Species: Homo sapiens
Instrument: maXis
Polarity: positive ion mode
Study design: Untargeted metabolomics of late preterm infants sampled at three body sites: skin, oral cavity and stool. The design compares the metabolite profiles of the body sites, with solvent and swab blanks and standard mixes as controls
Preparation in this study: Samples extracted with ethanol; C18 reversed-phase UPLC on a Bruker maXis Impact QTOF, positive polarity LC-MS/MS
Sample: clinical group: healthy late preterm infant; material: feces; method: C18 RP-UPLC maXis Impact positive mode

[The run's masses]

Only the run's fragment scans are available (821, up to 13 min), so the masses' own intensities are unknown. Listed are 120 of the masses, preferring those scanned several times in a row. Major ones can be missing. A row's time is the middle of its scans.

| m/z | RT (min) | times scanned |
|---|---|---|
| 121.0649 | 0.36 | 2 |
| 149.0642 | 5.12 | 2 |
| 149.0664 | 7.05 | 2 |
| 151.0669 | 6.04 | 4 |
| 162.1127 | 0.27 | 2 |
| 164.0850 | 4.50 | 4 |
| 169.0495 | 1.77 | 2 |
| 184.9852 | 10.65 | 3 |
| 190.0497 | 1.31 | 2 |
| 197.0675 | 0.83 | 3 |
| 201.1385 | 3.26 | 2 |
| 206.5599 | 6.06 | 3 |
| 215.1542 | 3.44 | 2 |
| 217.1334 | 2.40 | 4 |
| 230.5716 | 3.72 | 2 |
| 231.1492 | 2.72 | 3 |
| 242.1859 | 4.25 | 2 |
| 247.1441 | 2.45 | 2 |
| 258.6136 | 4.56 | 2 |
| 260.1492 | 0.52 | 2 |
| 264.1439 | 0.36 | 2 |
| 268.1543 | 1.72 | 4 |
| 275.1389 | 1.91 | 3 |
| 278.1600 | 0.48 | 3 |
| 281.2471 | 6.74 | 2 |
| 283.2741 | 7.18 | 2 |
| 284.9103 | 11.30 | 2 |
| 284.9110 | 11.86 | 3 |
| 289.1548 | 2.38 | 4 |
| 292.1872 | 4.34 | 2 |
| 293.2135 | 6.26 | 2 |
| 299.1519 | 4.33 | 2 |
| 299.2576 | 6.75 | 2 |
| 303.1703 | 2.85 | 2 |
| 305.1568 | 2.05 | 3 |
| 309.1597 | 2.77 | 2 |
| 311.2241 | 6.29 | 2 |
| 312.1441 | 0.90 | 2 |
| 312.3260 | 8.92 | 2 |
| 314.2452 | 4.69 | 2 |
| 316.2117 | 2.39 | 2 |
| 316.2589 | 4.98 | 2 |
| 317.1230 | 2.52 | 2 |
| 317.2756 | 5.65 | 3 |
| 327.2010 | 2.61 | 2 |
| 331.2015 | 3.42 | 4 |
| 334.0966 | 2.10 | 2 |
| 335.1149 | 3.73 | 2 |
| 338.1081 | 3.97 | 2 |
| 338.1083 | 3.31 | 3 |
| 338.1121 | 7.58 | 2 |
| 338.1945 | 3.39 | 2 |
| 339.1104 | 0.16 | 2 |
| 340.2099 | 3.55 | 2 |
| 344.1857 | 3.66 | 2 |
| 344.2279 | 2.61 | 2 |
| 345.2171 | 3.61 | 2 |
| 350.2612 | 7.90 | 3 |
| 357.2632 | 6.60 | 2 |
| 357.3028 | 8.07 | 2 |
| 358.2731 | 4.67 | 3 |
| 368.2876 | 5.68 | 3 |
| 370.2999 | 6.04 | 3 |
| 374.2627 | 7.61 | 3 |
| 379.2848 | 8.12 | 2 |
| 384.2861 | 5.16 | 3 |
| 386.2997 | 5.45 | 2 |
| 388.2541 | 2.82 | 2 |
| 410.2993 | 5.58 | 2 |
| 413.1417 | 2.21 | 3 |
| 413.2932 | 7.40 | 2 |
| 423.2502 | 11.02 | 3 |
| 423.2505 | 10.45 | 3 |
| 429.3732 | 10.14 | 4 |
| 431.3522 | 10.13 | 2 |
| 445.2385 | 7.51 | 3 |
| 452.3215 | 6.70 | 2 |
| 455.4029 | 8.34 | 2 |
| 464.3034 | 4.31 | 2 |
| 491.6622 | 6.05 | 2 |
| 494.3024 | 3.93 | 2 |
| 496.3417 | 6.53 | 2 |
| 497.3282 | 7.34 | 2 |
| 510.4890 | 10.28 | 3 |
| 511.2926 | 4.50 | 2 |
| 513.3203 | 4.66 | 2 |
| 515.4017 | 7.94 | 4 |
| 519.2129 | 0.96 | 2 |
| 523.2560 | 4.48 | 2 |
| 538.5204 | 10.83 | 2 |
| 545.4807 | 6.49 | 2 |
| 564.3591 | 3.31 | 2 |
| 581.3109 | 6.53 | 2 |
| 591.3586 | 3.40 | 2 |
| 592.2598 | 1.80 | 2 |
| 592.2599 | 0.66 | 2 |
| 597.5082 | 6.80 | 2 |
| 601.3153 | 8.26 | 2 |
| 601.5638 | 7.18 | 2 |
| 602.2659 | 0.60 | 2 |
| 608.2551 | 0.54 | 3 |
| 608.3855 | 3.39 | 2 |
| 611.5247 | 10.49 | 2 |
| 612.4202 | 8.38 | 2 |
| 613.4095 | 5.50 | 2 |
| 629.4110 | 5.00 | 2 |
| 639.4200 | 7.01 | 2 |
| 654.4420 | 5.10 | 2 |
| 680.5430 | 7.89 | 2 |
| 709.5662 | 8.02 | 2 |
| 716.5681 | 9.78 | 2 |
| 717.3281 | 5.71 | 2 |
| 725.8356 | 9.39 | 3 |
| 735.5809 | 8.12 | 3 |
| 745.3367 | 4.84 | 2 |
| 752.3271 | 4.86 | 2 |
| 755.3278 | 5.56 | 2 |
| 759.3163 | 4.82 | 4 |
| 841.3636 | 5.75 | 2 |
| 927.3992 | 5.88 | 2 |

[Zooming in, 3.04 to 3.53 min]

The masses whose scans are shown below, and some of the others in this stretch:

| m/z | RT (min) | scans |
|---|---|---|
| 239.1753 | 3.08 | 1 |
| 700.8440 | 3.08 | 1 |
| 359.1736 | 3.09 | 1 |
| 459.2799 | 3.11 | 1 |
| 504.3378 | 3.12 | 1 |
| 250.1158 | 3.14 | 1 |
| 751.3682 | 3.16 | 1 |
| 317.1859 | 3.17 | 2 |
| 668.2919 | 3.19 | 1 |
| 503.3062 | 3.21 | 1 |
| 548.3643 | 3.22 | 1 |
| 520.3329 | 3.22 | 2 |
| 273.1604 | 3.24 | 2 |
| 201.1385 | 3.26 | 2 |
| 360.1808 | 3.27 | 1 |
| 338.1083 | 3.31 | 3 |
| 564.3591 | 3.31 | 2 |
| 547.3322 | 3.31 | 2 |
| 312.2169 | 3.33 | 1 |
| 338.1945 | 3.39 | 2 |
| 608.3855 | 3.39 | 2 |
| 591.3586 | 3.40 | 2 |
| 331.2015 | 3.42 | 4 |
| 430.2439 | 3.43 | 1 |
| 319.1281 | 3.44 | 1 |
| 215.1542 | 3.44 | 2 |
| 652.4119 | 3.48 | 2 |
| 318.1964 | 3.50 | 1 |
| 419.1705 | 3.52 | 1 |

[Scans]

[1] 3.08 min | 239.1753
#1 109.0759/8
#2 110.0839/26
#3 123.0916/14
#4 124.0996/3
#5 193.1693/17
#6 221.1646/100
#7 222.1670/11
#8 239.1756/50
C13H23N2O2+; most likely C13H22N2O2 as [M+H]+. No structure assigned. Confidence 0.97.
Peak formulas, by exact mass: 109.0759: C6H9N2+ (C7H14O2 lost); 123.0916: C7H11N2+ (C6H12O2 lost); 193.1693: C12H21N2+ (CH2O2 lost); 221.1646: C13H21N2O+ (H2O lost); 239.1756: precursor

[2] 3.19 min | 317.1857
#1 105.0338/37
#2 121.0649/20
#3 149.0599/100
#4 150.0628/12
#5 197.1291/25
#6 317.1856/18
Formula candidates: C18H25N2O3+, score 0.75. If right, neutral C18H24N2O3, [M+H]+. Assuming C18H25N2O3+: fragments: 197.1291 C10H17N2O2+, 149.0599 C9H9O2+, 121.0649 C8H9O+, 105.0338 C7H5O+.

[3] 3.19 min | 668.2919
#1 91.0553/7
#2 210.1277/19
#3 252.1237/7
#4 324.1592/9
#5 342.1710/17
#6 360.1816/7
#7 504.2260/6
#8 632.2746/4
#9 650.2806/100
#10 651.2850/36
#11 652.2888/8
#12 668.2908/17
Precursor loses H2O to 650.2806. Low-mass fragments fit 91.0553 C7H7+.

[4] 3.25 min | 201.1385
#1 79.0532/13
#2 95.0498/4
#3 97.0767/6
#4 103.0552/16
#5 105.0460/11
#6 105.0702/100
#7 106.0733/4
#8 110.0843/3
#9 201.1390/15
Ion formula probably C13H17N2+. This spectrum alone may not be enough to confirm it. Confidence 0.76.
Peak formulas, by exact mass: 97.0767: C5H9N2+ (C8H8 lost); 103.0552: C8H7+ (C5H10N2 lost); 105.0702: C8H9+ (C5H8N2 lost); 201.1390: precursor

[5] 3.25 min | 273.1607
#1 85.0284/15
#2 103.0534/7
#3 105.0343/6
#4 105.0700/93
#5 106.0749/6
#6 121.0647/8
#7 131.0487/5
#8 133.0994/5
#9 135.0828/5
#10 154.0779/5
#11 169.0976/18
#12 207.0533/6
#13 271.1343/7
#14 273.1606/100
Ion formula probably C16H21N2O2+. Confidence 0.62.
Peak formulas, by exact mass: 85.0284: C4H5O2+ (C12H16N2 lost); 103.0534: C8H7+ (C8H14N2O2 lost); 105.0343: C7H5O+ (C9H16N2O lost); 105.0700: C8H9+ (C8H12N2O2 lost); 121.0647: C8H9O+ (C8H12N2O lost); 131.0487: C9H7O+ (C7H14N2O lost); 169.0976: C8H13N2O2+ (C8H8 lost); 273.1606: precursor

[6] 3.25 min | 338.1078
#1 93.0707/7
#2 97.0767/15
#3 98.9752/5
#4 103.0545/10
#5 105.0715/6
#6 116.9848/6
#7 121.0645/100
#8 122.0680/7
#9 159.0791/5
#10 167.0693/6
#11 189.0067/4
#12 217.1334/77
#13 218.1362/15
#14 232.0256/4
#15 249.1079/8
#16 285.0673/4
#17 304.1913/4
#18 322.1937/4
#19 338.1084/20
Ion formula probably C18H18NaO5+. What was isolated is the M+1 isotope of that ion.

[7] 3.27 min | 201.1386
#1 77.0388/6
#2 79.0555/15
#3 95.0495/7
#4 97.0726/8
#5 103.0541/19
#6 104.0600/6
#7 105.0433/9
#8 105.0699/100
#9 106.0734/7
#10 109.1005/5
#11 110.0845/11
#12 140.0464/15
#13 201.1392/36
Ion formula probably C13H17N2+. This spectrum alone may not be enough to confirm it. Confidence 0.76.
Peak formulas, by exact mass: 77.0388: C6H5+ (C7H12N2 lost); 103.0541: C8H7+ (C5H10N2 lost); 105.0699: C8H9+ (C5H8N2 lost); 109.1005: C8H13+ (C5H4N2 lost); 201.1392: precursor

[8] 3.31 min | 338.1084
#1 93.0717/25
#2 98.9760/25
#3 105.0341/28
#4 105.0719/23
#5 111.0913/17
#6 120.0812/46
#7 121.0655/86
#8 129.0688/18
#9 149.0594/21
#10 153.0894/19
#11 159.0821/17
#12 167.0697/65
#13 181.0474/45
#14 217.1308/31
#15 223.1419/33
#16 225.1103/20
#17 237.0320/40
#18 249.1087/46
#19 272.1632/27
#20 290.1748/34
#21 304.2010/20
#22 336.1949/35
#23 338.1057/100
Low-mass fragments fit 121.0655 C8H9O+, 120.0812 C8H10N+, 111.0913 C6H11N2+. Possible markers: 120.0812 (phenylalanine immonium).

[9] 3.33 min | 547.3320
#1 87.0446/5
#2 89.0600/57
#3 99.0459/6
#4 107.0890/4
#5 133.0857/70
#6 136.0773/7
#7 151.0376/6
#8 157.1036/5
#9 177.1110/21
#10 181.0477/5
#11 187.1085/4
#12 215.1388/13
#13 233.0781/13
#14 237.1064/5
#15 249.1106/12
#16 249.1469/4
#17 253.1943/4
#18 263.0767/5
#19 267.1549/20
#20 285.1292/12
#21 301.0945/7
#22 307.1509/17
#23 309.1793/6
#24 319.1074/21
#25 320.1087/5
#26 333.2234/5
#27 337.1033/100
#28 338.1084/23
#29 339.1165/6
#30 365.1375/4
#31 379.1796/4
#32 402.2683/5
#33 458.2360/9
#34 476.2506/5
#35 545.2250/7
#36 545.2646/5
The ion is C24H51O13+.

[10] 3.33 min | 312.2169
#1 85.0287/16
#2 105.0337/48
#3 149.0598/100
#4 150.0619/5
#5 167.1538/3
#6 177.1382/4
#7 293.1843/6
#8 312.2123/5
The ion is C17H30NO4+. Confidence 0.98.
Peak formulas, by exact mass: 85.0287: C4H5O2+; 105.0337: C7H5O+; 149.0598: C9H9O2+

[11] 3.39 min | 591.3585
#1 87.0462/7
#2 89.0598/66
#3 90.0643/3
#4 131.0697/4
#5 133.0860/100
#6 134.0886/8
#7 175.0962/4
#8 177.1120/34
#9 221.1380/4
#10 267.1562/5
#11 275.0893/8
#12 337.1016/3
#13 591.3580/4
Putatively HO-PEG13-OH (C26H54O14, [M+H]+): C(COCCOCCO)OCCOCCOCCOCCOCCOCCOCCOCCOCCOCCO.
Peak formulas, by exact mass: 89.0598: C4H9O2+ from *CCOCCO; 131.0697: C6H11O3+; 133.0860: C6H13O3+ from *CCOCCOCCO; 175.0962: C8H15O4+; 177.1120: C8H17O4+ from *CCOCCOCCOCCO; 221.1380: C10H21O5+ from *CCOCCOCCOCCOCCO; 591.3580: precursor

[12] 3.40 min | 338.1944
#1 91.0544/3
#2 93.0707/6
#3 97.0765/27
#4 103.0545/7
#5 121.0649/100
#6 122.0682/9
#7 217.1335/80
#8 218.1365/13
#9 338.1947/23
Ion formula probably C16H29NNaO5+. This ion alone may not settle the call.

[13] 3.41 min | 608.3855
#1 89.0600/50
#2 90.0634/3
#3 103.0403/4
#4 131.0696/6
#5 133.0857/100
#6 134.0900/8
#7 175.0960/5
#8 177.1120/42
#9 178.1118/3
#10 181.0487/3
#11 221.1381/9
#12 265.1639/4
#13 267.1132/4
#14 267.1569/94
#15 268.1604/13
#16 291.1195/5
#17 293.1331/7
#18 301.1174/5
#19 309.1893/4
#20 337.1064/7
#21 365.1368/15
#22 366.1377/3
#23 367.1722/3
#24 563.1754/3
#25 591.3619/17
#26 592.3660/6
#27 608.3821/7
Elutes with scan 11, and the two masses fit one molecule, C26H54O14, as [M+H]+ there and [M+NH4]+ here. Likely HO-PEG13-OH, OCCOCCOCCOCCOCCOCCOCCOCCOCCOCCOCCOCCOCCO (C26H54O14, [M+NH4]+). Confidence 0.72.
Peak formulas, by exact mass: 89.0600: C4H9O2+ from *CCOCCO; 131.0696: C6H11O3+; 133.0857: C6H13O3+ from *CCOCCOCCO; 175.0960: C8H15O4+; 177.1120: C8H17O4+ from *CCOCCOCCOCCO; 221.1381: C10H21O5+ from *CCOCCOCCOCCOCCO; 309.1893: C14H29O7+ from *CCOCCOCCOCCOCCOCCOCCO; 591.3619: C26H55O14+ (NH3 lost); 608.3821: precursor
Candidates for C26H54O14 [M+NH4]+, with the chance of each: HO-PEG13-OH, OCCOCCOCCOCCOCCOCCOCCOCCOCCOCCOCCOCCOCCO 0.72; not listed 0.28

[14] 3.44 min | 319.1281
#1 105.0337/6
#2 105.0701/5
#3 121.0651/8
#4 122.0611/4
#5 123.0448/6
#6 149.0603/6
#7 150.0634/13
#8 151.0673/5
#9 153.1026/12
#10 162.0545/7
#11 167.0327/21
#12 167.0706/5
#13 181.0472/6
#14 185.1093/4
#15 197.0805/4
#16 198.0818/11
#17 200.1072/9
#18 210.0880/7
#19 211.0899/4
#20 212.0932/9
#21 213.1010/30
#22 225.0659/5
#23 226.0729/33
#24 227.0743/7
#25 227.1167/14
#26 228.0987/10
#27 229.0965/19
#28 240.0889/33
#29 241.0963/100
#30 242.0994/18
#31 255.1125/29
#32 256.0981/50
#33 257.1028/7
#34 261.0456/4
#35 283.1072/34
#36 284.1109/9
C16H19N2O5+; most likely C16H18N2O5 as [M+H]+. No structure assigned. Confidence 0.92.
Peak formulas, by exact mass: 105.0337: C7H5O+; 105.0701: C8H9+; 121.0651: C8H9O+ (C8H10N2O4 lost); 123.0448: C7H7O2+ (C9H12N2O3 lost); 149.0603: C9H9O2+ (C7H10N2O3 lost); 153.1026: C8H13N2O+ (C8H6O4 lost); 162.0545: C9H8NO2+ (C7H11NO3 lost); 167.0706: C9H11O3+ (C7H8N2O2 lost); 197.0805: C10H13O4+ (C6H6N2O lost); 200.1072: C13H14NO+ (C3H5NO4 lost); 212.0932: C10H14NO4+ (C6H5NO lost); 213.1010: C10H15NO4+•; 225.0659: C13H9N2O2+; 226.0729: C13H10N2O2+•; 227.1167: C14H15N2O+ (C2H4O4 lost); 229.0965: C13H13N2O2+ (C3H6O3 lost); 240.0889: C14H12N2O2+•; 241.0963: C14H13N2O2+ (C2H6O3 lost); 255.1125: C15H15N2O2+ (CH2O2 + H2O lost); 256.0981: C15H14NO3+ (CH5NO2 lost); 283.1072: C16H15N2O3+ (2 H2O lost)
Candidates for C16H18N2O5 [M+H]+, with the chance of each: C=CC1=C(C)C(O)(C=C2NC(=O)C(CCC(=O)O)=C2C)NC1=O 0.09; C=CC1=C(C)C(=O)NC1(O)C=C1NC(=O)C(CCC(=O)O)=C1C 0.08; C=CC1=C(C)C(=O)NC1=CC1(O)NC(=O)C(CCC(=O)O)=C1C 0.05; not listed 0.78

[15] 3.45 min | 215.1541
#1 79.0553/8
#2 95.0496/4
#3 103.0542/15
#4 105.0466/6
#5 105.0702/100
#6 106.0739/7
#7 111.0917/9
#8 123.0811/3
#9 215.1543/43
C14H19N2+; most likely C14H18N2 as [M+H]+. No structure assigned. Confidence 0.83.
Peak formulas, by exact mass: 79.0553: C6H7+ (C8H12N2 lost); 103.0542: C8H7+ (C6H12N2 lost); 105.0702: C8H9+ (C6H10N2 lost); 111.0917: C6H11N2+ (C8H8 lost); 215.1543: precursor

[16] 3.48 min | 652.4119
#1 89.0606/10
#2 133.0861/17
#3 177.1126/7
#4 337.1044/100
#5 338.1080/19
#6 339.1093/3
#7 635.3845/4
Ion formula probably C28H62NO15+.

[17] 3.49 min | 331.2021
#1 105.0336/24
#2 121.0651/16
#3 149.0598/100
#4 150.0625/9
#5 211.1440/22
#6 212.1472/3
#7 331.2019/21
C19H27N2O3+; most likely C19H26N2O3 as [M+H]+. No structure assigned. Confidence 0.79.
Peak formulas, by exact mass: 105.0336: C7H5O+; 121.0651: C8H9O+; 149.0598: C9H9O2+ (C10H18N2O lost); 211.1440: C11H19N2O2+ (C8H8O lost); 331.2019: precursor

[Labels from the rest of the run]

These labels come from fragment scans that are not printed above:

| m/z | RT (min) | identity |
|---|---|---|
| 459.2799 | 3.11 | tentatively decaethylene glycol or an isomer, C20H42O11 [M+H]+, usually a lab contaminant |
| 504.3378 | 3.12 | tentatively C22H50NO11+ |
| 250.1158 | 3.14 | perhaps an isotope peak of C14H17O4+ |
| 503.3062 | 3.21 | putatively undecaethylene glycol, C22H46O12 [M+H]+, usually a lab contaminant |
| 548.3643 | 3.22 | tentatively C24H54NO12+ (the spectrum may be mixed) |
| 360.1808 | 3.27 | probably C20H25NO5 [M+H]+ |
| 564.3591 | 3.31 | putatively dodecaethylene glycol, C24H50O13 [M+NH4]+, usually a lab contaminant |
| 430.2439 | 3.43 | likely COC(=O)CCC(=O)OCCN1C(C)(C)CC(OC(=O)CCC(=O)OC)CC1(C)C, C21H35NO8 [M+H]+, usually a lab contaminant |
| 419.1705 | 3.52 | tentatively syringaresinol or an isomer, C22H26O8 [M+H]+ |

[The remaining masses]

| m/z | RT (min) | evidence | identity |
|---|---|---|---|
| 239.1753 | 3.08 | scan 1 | probably C13H22N2O2 [M+H]+ |
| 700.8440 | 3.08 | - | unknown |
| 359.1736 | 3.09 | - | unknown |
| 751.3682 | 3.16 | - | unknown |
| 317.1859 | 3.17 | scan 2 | unknown |
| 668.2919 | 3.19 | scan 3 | unknown |
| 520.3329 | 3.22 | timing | probably [M+NH4]+ of the molecule that gives 503.3062 (putatively undecaethylene glycol), usually a lab contaminant |
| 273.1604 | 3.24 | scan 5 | tentatively C16H21N2O2+ |
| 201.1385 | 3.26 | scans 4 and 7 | tentatively C13H17N2+ |
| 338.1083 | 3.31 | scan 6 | perhaps an isotope peak of C18H18NaO5+ |
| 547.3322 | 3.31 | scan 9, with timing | probably [M+H]+ of the molecule that gives 564.3591 (putatively dodecaethylene glycol), usually a lab contaminant |
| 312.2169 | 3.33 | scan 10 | C17H30NO4+ |
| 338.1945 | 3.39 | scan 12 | tentatively C16H29NNaO5+ |
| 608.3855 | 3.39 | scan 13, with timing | probably [M+NH4]+ of the molecule that gives 591.3586 (putatively HO-PEG13-OH), usually a lab contaminant |
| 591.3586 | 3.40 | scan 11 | putatively HO-PEG13-OH, C26H54O14 [M+H]+, usually a lab contaminant |
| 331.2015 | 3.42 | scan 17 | probably C19H26N2O3 [M+H]+ |
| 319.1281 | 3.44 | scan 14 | probably C16H18N2O5 [M+H]+ |
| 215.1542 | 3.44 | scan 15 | probably C14H18N2 [M+H]+ |
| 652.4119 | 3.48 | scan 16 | tentatively C28H62NO15+, in a PEG-type series, so probably a contaminant |
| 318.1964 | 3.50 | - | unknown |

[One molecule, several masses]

- At 3.21 min, 2 masses probably come from one molecule, putatively undecaethylene glycol (C22H46O12), usually a lab contaminant: 503.3062 [M+H]+ and 520.3329 [M+NH4]+.
- At 3.31 min, 2 masses probably come from one molecule, putatively dodecaethylene glycol (C24H50O13), usually a lab contaminant: 564.3591 [M+NH4]+ and 547.3322 [M+H]+.
- At 3.40 min, 2 masses probably come from one molecule, putatively HO-PEG13-OH (C26H54O14), usually a lab contaminant: 591.3586 [M+H]+ and 608.3855 [M+NH4]+.